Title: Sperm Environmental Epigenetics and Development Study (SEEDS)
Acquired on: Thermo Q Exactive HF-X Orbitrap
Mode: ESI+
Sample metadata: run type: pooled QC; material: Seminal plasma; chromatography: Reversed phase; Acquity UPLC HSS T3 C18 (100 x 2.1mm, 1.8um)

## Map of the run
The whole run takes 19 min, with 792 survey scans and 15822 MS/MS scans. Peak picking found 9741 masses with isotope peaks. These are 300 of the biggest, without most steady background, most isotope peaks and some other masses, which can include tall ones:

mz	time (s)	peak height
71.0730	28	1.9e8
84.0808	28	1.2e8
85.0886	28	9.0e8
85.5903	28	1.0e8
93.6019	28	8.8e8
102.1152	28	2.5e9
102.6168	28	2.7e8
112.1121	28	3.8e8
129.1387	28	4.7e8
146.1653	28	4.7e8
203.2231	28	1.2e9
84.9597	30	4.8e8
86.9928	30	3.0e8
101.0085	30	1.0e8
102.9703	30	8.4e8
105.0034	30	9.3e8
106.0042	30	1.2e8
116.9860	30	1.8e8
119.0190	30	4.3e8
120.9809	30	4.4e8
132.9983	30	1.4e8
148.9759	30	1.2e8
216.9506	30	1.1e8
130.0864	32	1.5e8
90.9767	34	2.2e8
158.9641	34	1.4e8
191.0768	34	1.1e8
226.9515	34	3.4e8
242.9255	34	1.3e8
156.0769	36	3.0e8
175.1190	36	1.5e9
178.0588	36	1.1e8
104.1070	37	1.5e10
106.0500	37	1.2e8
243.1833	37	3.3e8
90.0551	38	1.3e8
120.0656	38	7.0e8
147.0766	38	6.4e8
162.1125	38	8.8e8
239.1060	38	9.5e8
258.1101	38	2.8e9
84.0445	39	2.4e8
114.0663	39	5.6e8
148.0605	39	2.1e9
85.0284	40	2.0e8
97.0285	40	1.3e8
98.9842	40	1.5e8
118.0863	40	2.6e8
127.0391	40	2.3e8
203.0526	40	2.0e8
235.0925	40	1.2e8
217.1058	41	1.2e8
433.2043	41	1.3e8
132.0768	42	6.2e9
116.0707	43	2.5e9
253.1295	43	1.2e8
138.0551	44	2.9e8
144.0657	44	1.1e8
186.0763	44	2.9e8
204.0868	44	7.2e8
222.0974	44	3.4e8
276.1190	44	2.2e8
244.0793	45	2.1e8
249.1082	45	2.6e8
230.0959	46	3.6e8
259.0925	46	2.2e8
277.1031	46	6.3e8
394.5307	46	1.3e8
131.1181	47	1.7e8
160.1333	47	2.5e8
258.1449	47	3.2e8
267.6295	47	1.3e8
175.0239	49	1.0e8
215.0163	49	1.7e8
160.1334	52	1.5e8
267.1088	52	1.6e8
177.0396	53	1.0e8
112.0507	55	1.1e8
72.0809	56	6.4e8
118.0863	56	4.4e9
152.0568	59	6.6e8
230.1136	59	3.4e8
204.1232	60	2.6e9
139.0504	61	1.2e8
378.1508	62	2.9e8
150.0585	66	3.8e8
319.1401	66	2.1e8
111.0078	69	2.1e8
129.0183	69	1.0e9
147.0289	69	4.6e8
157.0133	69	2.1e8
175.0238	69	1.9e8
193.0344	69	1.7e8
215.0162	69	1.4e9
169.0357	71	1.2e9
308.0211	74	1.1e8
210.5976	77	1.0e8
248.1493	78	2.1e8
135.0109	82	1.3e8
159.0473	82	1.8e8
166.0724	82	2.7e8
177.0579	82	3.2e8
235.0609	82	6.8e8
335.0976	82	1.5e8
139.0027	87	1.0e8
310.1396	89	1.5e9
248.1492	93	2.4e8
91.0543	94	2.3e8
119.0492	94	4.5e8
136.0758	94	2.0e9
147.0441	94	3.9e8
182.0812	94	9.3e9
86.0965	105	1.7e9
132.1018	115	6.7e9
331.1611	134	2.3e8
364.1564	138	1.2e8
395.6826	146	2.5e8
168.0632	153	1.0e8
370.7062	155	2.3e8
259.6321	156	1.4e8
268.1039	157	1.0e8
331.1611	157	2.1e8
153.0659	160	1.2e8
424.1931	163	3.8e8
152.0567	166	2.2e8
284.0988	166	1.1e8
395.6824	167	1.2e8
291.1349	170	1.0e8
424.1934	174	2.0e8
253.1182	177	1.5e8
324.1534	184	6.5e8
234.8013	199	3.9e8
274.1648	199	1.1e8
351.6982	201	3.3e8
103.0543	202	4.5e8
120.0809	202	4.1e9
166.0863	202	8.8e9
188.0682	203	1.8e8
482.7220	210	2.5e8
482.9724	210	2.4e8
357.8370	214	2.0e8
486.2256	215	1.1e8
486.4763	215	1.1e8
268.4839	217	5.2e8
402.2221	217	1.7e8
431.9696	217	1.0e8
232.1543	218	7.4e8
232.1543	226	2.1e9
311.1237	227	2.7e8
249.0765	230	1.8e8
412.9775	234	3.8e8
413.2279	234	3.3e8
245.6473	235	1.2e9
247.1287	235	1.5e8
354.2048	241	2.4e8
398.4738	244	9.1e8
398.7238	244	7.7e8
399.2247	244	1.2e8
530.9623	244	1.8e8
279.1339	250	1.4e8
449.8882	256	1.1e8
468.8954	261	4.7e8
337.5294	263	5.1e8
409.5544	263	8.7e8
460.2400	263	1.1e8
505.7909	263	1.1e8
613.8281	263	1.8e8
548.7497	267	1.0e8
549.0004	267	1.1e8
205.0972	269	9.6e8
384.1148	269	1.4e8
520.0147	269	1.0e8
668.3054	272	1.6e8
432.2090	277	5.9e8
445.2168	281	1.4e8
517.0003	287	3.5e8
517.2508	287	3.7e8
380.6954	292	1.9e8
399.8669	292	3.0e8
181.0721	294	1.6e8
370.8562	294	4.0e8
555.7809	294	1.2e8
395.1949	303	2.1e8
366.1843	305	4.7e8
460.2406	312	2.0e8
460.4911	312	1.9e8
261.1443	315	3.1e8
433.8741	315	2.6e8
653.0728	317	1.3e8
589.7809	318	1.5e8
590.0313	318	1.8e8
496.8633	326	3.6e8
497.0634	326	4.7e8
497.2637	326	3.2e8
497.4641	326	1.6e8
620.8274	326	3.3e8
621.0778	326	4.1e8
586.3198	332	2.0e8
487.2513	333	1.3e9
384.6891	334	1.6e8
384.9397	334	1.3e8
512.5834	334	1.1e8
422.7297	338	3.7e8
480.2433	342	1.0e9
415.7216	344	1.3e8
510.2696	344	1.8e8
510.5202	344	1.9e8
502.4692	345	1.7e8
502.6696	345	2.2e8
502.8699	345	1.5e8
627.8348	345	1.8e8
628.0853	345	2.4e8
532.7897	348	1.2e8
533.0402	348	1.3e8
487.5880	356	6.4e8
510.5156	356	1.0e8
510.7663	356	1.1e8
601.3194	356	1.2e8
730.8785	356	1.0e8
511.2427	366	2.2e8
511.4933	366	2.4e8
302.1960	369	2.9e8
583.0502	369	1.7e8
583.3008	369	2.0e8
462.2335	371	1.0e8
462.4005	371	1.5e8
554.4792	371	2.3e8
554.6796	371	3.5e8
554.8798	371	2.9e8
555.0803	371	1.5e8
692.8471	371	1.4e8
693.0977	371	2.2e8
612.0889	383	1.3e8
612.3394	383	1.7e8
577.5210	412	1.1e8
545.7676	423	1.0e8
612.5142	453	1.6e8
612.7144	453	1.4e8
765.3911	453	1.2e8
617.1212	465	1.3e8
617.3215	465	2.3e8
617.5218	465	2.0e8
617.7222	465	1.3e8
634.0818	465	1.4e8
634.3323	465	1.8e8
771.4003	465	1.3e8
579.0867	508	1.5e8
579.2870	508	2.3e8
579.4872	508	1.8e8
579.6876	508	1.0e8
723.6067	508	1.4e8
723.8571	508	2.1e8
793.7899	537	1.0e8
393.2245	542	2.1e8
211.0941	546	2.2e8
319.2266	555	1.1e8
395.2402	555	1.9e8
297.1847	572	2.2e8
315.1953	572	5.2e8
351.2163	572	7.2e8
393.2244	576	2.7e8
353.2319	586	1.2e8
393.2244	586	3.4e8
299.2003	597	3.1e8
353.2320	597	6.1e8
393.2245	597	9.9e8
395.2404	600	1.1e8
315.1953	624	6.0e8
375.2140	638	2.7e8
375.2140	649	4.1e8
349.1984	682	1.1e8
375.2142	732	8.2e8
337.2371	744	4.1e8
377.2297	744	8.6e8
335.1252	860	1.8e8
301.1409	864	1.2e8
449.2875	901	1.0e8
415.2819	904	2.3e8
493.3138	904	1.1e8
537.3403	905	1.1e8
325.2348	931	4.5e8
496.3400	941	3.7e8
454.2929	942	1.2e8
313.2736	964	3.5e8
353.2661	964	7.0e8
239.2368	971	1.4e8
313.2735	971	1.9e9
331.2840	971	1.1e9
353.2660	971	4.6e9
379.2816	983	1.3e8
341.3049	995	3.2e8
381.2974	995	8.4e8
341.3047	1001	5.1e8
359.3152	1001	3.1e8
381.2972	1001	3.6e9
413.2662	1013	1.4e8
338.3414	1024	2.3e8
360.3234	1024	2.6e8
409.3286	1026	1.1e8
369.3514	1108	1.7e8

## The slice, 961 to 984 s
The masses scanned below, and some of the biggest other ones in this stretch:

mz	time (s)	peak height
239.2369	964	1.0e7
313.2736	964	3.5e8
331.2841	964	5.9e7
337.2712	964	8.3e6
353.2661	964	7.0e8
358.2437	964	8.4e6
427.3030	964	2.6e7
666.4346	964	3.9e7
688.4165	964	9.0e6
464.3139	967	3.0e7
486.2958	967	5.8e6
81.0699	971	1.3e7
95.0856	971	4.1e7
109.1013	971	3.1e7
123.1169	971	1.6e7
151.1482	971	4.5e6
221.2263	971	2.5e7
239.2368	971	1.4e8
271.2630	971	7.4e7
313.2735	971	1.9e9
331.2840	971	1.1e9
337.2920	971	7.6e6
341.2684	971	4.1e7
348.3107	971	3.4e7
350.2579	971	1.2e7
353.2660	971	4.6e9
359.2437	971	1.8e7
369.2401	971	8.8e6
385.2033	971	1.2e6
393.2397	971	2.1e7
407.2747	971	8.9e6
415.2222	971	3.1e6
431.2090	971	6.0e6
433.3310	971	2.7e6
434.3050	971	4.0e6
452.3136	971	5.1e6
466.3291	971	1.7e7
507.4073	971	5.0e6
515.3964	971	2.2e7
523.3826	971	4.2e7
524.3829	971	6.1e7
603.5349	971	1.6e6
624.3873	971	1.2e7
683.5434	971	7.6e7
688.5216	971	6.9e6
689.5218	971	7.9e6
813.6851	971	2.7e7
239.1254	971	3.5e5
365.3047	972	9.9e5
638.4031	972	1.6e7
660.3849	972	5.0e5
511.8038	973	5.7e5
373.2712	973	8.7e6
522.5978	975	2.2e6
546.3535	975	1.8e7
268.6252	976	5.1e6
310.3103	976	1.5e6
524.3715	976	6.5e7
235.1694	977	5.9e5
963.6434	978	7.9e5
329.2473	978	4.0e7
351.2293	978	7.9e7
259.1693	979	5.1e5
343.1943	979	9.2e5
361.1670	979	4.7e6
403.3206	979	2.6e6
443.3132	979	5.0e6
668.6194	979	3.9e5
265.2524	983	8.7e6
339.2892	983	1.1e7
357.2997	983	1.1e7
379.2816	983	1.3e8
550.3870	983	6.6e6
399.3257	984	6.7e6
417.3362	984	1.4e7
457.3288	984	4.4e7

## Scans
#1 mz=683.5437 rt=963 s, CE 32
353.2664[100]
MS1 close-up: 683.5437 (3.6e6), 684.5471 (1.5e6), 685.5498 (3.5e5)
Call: Ion formula probably C38H76NaO8+. This scan alone may not settle the call. Confidence 0.80.
Peak assignments: 353.2664 C19H38NaO4+

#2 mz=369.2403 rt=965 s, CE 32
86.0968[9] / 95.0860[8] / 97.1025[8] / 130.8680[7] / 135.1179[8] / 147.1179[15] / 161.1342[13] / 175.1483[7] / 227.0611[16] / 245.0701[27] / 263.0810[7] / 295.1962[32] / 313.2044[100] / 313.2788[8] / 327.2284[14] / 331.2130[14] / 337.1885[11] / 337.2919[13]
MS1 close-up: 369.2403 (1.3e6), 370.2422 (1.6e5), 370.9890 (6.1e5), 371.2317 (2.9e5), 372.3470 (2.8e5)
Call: Ion formula probably C22H34NaO3+. This scan alone may not settle the call.

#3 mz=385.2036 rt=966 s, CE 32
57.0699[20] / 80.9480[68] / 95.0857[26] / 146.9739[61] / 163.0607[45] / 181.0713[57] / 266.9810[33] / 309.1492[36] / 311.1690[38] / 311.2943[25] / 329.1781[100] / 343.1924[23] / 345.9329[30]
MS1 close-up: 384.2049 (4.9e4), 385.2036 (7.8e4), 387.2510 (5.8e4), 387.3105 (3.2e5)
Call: Mass differences fit C2H2O to 343.1924. Fragments with one fitting formula: 95.0857 C7H11+, 57.0699 C4H9+. No formula scored well. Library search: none.

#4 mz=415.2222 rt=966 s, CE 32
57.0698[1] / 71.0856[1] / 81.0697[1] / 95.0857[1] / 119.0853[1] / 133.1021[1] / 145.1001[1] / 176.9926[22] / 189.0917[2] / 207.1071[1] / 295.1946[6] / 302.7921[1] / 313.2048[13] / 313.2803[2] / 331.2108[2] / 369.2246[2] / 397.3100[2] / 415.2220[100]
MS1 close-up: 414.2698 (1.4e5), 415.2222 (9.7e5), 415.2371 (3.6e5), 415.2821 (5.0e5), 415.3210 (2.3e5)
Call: Tentatively CPA(16:0/0:0), CCCCCCCCCCCCCCCC(=O)OCC1COP(=O)(O)O1 or a related isomer (C19H37O6P, [M+Na]+). This scan alone may not settle the call. Confidence 0.54. The spectrum may be mixed.
Peak assignments: 57.0698 C4H9+; 71.0856 C5H11+; 81.0697 C6H9+; 95.0857 C7H11+; 119.0853 C9H11+; 133.1021 C10H13+; 176.9926 C3H7NaO5P+; 189.0917 C12H13O2+; 415.2220 precursor

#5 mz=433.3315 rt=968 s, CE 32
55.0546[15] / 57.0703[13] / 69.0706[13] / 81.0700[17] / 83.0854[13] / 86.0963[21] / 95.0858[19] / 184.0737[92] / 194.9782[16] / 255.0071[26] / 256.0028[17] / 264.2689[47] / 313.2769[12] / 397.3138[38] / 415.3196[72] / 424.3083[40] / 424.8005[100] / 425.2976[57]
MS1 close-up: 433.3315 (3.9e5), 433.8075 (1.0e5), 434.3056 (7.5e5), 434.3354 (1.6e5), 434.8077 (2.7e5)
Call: Fragments with one fitting formula: 95.0858 C7H11+, 86.0963 C5H12N+, 83.0854 C6H11+, 81.0700 C6H9+, 57.0703 C4H9+, 55.0546 C4H7+. No formula scored well. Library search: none.

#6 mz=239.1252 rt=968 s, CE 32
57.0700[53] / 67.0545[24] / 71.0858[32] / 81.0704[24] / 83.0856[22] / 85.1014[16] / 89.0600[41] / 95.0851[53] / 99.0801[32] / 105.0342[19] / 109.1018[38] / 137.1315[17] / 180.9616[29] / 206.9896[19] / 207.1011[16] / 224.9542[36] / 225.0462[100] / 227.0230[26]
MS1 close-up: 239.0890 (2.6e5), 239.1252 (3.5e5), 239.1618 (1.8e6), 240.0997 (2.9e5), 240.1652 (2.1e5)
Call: Ion formula probably C11H20NaO4+. Confidence 0.54. The spectrum may be mixed.
Peak assignments: 57.0700 C4H9+; 67.0545 C5H7+; 71.0858 C5H11+; 81.0704 C6H9+; 83.0856 C6H11+; 85.1014 C6H13+; 89.0600 C4H9O2+; 95.0851 C7H11+; 99.0801 C6H11O+; 105.0342 C7H5O+; 109.1018 C8H13+

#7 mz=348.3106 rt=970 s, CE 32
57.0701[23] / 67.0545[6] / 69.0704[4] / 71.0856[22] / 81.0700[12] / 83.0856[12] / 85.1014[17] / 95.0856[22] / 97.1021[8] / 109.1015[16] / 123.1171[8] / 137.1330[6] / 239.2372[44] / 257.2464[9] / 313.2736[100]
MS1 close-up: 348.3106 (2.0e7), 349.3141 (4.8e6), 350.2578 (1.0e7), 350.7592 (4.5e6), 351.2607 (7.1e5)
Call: Level 3: C19H38O4 | [M+NH4]+ | MG 16:0 or isomer.
Peak assignments: 71.0856 C5H11+; 81.0700 C6H9+; 83.0856 C6H11+; 85.1014 C6H13+; 95.0856 C7H11+; 97.1021 C7H13+; 109.1015 C8H13+; 123.1171 C9H15+; 137.1330 C10H17+; 239.2372 C16H31O+; 313.2736 C19H37O3+

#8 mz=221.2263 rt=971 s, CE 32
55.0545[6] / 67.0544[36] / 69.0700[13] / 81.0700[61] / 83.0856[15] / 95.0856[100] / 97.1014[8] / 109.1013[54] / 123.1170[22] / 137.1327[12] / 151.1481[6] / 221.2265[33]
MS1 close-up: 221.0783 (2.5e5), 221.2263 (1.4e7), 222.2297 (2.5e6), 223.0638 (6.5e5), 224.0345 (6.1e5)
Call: Ion formula C16H29+; adduct and structure open. Confidence 1.00.
Peak assignments: 55.0545 C4H7+; 67.0544 C5H7+; 69.0700 C5H9+; 81.0700 C6H9+; 83.0856 C6H11+; 95.0856 C7H11+; 97.1014 C7H13+; 109.1013 C8H13+; 123.1170 C9H15+; 137.1327 C10H17+; 151.1481 C11H19+; 221.2265 precursor

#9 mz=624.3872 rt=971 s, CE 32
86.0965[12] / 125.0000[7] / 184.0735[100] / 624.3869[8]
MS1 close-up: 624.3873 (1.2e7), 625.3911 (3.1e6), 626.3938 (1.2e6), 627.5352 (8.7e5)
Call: Ion formula C30H59NO10P+; adduct and structure open. Confidence 0.99.
Peak assignments: 86.0965 C5H12N+; 125.0000 C2H6O4P+; 184.0735 C5H15NO4P+; 624.3869 precursor

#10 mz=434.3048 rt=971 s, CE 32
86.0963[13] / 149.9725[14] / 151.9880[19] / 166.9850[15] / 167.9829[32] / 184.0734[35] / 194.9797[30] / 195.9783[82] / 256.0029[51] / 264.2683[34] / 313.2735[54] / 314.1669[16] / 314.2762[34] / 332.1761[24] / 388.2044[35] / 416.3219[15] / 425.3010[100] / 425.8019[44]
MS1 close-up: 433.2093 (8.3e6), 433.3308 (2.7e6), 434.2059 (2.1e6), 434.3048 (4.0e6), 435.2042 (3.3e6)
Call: Fragments with one fitting formula: 86.0963 C5H12N+. No formula scored well. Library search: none.

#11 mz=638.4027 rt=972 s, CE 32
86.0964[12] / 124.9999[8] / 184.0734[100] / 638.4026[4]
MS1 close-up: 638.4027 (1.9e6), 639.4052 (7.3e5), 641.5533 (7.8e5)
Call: A weak lead: PC 23:1;O2, C31H60NO10P, [M+H]+. Confidence 0.64.
Peak assignments: 86.0964 C5H12N+; 124.9999 C2H6O4P+; 184.0734 C5H15NO4P+; 638.4026 precursor

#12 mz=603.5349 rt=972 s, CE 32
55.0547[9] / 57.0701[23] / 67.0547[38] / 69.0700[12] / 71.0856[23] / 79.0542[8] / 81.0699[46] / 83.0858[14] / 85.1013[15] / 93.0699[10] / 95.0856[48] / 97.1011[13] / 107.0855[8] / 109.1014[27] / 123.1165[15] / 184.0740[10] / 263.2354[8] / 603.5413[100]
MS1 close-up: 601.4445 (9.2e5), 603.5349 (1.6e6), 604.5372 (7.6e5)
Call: Formula candidates: C39H71O4+, score 0.90. Top candidate: [M+H]+ of C39H70O4. Assuming C39H71O4+: peaks explained: 123.1165 C9H15+, 109.1014 C8H13+, 107.0855 C8H11+, 97.1011 C7H13+, 95.0856 C7H11+, 93.0699 C7H9+, 85.1013 C6H13+, 83.0858 C6H11+, 81.0699 C6H9+, 79.0542 C6H7+, 71.0856 C5H11+, 69.0700 C5H9+, 67.0547 C5H7+, 57.0701 C4H9+, 55.0547 C4H7+. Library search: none.

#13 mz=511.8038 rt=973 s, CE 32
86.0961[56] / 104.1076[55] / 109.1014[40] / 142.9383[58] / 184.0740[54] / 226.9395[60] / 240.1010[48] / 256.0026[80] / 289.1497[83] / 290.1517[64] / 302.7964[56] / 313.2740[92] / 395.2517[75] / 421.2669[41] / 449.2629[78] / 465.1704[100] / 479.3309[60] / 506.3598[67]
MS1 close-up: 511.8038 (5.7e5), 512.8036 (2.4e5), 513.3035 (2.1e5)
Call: Fragments with one fitting formula: 109.1014 C8H13+, 104.1076 C5H14NO+, 86.0961 C5H12N+. Often a marker: 104.1076 (choline); isomers are possible. No formula scored well. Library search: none.

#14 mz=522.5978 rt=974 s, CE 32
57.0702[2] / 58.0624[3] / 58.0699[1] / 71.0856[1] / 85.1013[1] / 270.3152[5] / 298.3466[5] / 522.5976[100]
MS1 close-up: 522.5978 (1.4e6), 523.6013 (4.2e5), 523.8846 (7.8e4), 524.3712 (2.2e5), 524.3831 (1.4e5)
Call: Ion formula C36H76N+; adduct and structure open. Confidence 1.00.
Peak assignments: 57.0702 C4H9+; 71.0856 C5H11+; 85.1013 C6H13+; 270.3152 C18H40N+; 298.3466 C20H44N+; 522.5976 precursor

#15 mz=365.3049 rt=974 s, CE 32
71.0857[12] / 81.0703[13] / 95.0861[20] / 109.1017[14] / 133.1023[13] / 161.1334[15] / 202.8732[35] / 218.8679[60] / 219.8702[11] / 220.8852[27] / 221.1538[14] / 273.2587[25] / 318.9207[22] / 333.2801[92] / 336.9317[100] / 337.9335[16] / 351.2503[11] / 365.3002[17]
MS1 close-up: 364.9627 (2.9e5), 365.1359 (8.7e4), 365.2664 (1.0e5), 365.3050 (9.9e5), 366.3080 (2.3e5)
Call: Likely formula C23H40O3 ([M+H]+, ion C23H41O3+).

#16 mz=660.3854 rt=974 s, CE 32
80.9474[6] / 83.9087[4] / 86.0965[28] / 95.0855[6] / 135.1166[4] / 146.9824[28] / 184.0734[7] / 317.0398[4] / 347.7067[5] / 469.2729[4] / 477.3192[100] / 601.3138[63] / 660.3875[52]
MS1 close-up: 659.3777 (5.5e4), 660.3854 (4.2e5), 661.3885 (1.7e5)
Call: Appears at about the same time as scan 11, and the two masses fit one molecule, C31H60NO10P, as [M+H]+ there and [M+Na]+ here. The ion is then C31H60NNaO10P+.
Peak assignments: 86.0965 C5H12N+; 95.0855 C7H11+; 146.9824 C2H5NaO4P+; 477.3192 C26H46NaO6+; 601.3138 C28H51NaO10P+; 660.3875 precursor

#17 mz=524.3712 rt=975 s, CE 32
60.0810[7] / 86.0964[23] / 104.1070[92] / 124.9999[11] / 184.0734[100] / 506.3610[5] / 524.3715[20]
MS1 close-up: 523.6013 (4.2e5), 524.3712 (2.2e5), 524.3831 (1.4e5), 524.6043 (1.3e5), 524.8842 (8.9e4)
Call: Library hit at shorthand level: LPC 18:0 | C26H54NO7P | [M+H]+.
Peak assignments: 86.0964 C5H12N+; 104.1070 C5H14NO+; 124.9999 C2H6O4P+; 184.0734 C5H15NO4P+; 506.3610 C26H53NO6P+; 524.3715 precursor

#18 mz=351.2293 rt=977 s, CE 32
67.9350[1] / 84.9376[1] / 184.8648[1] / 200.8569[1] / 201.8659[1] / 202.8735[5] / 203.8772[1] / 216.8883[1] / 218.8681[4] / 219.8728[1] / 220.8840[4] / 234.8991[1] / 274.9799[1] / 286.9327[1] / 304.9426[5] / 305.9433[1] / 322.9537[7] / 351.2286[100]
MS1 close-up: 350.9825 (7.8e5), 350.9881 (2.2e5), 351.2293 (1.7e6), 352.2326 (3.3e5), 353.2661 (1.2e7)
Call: Ion formula probably C22H32NaO2+. Another ion of the same compound would help confirm this.

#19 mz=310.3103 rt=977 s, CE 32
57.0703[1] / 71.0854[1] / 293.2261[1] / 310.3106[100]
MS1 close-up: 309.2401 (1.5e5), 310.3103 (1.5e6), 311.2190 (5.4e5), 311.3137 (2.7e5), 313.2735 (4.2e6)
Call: Ion formula C20H40NO+; adduct and structure open. Confidence 0.98.
Peak assignments: 57.0703 C4H9+; 71.0854 C5H11+; 310.3106 precursor

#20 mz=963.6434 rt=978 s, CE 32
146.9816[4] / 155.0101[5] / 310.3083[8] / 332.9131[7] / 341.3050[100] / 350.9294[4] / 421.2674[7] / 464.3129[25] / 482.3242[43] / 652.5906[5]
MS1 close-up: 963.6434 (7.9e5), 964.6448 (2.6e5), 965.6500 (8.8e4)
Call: Ion formula C46H97N2O14P2+; adduct and structure open. Confidence 0.96.
Peak assignments: 155.0101 C3H8O5P+; 341.3050 C21H41O3+; 464.3129 C23H47NO6P+; 482.3242 C23H49NO7P+

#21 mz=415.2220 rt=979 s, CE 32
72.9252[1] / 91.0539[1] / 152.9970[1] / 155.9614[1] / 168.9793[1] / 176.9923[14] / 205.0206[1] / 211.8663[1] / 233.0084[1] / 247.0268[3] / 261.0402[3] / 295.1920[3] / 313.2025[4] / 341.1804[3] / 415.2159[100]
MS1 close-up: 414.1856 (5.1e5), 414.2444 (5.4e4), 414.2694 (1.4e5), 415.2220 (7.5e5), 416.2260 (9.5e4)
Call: Fragments with one fitting formula: 91.0539 C7H7+. No formula scored well. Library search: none.

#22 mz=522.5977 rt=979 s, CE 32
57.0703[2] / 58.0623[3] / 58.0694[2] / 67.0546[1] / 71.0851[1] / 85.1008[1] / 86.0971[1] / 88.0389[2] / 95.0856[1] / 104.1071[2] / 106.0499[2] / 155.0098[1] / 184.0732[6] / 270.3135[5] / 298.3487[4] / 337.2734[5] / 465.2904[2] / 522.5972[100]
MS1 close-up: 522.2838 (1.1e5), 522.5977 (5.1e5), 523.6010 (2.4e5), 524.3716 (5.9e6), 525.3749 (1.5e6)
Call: Fragments with one fitting formula: 106.0499 C3H8NO3+, 104.1071 C5H14NO+, 95.0856 C7H11+, 88.0389 C3H6NO2+, 86.0971 C5H12N+, 85.1008 C6H13+, 71.0851 C5H11+, 67.0546 C5H7+, 57.0703 C4H9+. Often a marker: 104.1071 (choline); isomers are possible. No formula scored well. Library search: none.

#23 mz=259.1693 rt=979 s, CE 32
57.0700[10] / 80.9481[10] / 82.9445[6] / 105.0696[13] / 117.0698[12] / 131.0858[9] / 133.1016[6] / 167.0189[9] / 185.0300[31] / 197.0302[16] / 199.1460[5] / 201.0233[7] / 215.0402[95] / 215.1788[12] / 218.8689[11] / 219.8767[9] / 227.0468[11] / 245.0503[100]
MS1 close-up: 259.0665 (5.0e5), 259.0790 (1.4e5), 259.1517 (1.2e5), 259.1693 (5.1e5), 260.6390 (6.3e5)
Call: Fragments with one fitting formula: 133.1016 C10H13+, 131.0858 C10H11+, 117.0698 C9H9+, 105.0696 C8H9+, 57.0700 C4H9+. No formula scored well. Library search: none. The spectrum may be mixed.

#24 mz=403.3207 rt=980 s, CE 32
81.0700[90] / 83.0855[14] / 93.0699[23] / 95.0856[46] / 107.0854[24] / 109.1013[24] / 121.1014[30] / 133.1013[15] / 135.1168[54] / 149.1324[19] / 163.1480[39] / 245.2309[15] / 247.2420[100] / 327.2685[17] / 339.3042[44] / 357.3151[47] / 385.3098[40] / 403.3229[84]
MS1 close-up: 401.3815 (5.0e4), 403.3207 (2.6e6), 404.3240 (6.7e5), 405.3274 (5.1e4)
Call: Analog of Ursolic acid (CC1CCC2(C(=O)O)CCC3(C)C(=CCC4C5(C)CCC(O)C(C)(C)C5CCC43C)C2C1C); mass difference -54.0470, -C4H6. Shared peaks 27, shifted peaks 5. Ion C26H43O3+, neutral C26H42O3. The formula is firmer than the structure.
Peak assignments: 81.0700 C6H9+; 83.0855 C6H11+; 93.0699 C7H9+; 95.0856 C7H11+; 107.0854 C8H11+; 109.1013 C8H13+; 121.1014 C9H13+; 133.1013 C10H13+; 135.1168 C10H15+; 149.1324 C11H17+; 163.1480 C12H19+; 339.3042 C25H39+; 357.3151 C25H41O+; 385.3098 C26H41O2+; 403.3229 precursor

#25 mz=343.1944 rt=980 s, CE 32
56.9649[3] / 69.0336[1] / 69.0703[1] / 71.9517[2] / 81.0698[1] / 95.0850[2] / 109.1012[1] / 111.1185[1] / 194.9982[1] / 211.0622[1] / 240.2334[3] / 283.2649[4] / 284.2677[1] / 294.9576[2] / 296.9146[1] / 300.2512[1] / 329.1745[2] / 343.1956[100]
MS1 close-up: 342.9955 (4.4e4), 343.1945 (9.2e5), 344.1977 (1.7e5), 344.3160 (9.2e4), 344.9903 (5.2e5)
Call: Fragments with one fitting formula: 109.1012 C8H13+, 95.0850 C7H11+, 81.0698 C6H9+, 69.0703 C5H9+, 69.0336 C4H5O+. No formula scored well. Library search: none.

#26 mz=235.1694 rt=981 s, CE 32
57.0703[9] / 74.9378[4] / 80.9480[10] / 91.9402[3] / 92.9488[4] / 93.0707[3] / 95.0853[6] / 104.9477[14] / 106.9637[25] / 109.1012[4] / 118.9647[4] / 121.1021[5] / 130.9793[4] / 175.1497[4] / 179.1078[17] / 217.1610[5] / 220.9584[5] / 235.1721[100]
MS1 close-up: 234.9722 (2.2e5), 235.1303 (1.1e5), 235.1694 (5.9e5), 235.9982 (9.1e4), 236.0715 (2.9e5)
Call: Mass differences fit C4H8 to 179.1078. Fragments with one fitting formula: 109.1012 C8H13+, 95.0853 C7H11+, 57.0703 C4H9+. No formula scored well. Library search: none. The spectrum may be mixed.

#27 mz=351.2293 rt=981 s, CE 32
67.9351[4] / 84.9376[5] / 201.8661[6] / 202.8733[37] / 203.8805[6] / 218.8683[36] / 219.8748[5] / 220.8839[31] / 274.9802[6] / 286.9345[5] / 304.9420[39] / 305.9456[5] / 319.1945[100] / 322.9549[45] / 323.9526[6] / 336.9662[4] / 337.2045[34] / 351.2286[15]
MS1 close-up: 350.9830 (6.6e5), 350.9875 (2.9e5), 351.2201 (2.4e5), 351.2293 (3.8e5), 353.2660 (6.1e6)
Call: Ion formula probably C22H32NaO2+. Another ion of the same compound would help confirm this. Much of the strong signal is not assigned to this ion. The spectrum may be mixed.

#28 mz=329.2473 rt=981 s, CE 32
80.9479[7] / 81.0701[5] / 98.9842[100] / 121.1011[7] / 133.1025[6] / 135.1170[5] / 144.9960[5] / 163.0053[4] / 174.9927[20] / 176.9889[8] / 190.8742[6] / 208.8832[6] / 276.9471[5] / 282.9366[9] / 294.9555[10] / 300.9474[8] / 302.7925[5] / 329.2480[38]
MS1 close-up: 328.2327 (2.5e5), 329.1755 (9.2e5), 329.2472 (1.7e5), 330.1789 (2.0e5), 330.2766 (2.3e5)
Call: Ion formula C22H33O2+; adduct and structure open. This scan alone may not settle the call. The spectrum may be mixed.

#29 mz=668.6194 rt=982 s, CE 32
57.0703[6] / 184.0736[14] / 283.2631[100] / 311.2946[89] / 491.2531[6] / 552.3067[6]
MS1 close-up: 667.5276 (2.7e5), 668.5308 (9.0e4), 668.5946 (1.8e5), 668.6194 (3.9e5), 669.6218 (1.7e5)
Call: Ion formula probably C41H82NO5+.
Peak assignments: 57.0703 C4H9+; 283.2631 C18H35O2+; 311.2946 C20H39O2+

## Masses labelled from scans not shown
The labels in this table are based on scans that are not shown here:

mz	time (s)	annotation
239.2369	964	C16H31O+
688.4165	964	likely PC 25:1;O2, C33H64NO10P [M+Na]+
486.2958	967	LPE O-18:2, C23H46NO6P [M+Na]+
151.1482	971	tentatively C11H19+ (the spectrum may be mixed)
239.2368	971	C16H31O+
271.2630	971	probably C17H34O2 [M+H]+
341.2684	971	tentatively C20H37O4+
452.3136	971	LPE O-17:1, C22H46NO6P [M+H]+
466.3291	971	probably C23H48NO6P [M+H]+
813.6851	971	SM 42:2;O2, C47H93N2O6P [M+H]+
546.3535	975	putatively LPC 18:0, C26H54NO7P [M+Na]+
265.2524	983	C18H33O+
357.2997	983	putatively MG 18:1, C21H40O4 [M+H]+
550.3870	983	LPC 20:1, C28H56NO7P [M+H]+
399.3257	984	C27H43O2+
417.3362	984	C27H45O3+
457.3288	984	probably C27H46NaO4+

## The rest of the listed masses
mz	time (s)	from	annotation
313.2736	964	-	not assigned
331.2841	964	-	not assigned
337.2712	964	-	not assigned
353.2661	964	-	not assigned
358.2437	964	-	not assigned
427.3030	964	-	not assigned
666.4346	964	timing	probably [M+H]+ of the molecule that gives 688.4165 (likely PC 25:1;O2)
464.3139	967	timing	probably [M+H]+ of the molecule that gives 486.2958 (LPE O-18:2)
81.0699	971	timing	probably an in-source fragment of the molecule that gives 348.3107 (tentatively MG 16:0 or an isomer)
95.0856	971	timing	probably an in-source fragment of the molecule that gives 348.3107 (tentatively MG 16:0 or an isomer)
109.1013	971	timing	probably an in-source fragment of the molecule that gives 348.3107 (tentatively MG 16:0 or an isomer)
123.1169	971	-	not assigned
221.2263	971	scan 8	C16H29+
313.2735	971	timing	probably [M+H-H2O]+ of the molecule that gives 348.3107 (tentatively MG 16:0 or an isomer)
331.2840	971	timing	probably [M+H]+ of the molecule that gives 348.3107 (tentatively MG 16:0 or an isomer)
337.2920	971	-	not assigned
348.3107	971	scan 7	tentatively MG 16:0 or an isomer, C19H38O4 [M+NH4]+
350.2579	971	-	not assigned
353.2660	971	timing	probably [M+Na]+ of the molecule that gives 348.3107 (tentatively MG 16:0 or an isomer)
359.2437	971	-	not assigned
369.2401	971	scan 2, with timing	tentatively C22H34NaO3+, though it may just be [M+K]+ of the molecule that gives 348.3107 (tentatively MG 16:0 or an isomer)
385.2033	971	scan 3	not assigned
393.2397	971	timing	probably [M+H]+ of the molecule that gives 415.2222 (tentatively CPA(16:0/0:0) or an isomer)
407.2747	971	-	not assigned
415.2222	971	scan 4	tentatively CPA(16:0/0:0) or an isomer, C19H37O6P [M+Na]+ (the spectrum may be mixed)
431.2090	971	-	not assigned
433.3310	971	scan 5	not assigned
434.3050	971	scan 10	not assigned
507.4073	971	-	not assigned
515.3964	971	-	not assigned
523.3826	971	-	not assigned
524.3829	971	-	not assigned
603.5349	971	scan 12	not assigned
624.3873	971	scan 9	C30H59NO10P+
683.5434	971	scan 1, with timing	probably [2M+Na]+ of the molecule that gives 348.3107 (tentatively MG 16:0 or an isomer)
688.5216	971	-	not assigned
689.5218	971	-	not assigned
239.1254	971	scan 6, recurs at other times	tentatively C11H20NaO4+ (the spectrum may be mixed) (perhaps background, or a peak's tail)
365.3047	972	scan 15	probably C23H40O3 [M+H]+
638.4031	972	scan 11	tentatively PC 23:1;O2, C31H60NO10P [M+H]+
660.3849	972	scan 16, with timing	probably [M+Na]+ of the molecule that gives 638.4031 (tentatively PC 23:1;O2)
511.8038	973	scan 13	not assigned
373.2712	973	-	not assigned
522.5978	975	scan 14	C36H76N+
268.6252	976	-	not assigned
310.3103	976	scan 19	C20H40NO+
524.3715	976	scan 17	putatively LPC 18:0, C26H54NO7P [M+H]+
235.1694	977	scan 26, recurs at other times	not assigned (perhaps background, or a peak's tail)
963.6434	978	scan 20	C46H97N2O14P2+
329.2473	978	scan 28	probably C22H33O2+ (the spectrum may be mixed)
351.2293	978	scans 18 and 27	tentatively C22H32NaO2+
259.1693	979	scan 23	not assigned
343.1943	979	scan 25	not assigned
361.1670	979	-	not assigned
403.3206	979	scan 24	C26H43O3+
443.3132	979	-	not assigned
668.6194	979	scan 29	tentatively C41H82NO5+
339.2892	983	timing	probably [M+H-H2O]+ of the molecule that gives 357.2997 (putatively MG 18:1)
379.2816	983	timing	probably [M+Na]+ of the molecule that gives 357.2997 (putatively MG 18:1)

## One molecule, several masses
- At 964 s, 2 masses probably come from one molecule, likely PC 25:1;O2 (C33H64NO10P): 688.4165 [M+Na]+ and 666.4346 [M+H]+.
- At 967 s, 2 masses probably come from one molecule, LPE O-18:2 (C23H46NO6P): 486.2958 [M+Na]+ and 464.3139 [M+H]+.
- At 971 s, 8 masses probably come from one molecule, tentatively MG 16:0 or an isomer (C19H38O4): 348.3107 [M+NH4]+, 331.2840 [M+H]+, 353.2660 [M+Na]+, 313.2735 [M+H-H2O]+, 683.5434 [2M+Na]+, 81.0699 fragment, 95.0856 fragment and 109.1013 fragment.
- At 971 s, 2 masses probably come from one molecule, tentatively CPA(16:0/0:0) or an isomer (C19H37O6P): 415.2222 [M+Na]+ and 393.2397 [M+H]+.
- At 972 s, 2 masses probably come from one molecule, tentatively PC 23:1;O2 (C31H60NO10P): 638.4031 [M+H]+ and 660.3849 [M+Na]+.
- At 983 s, 3 masses probably come from one molecule, putatively MG 18:1 (C21H40O4): 357.2997 [M+H]+, 379.2816 [M+Na]+ and 339.2892 [M+H-H2O]+.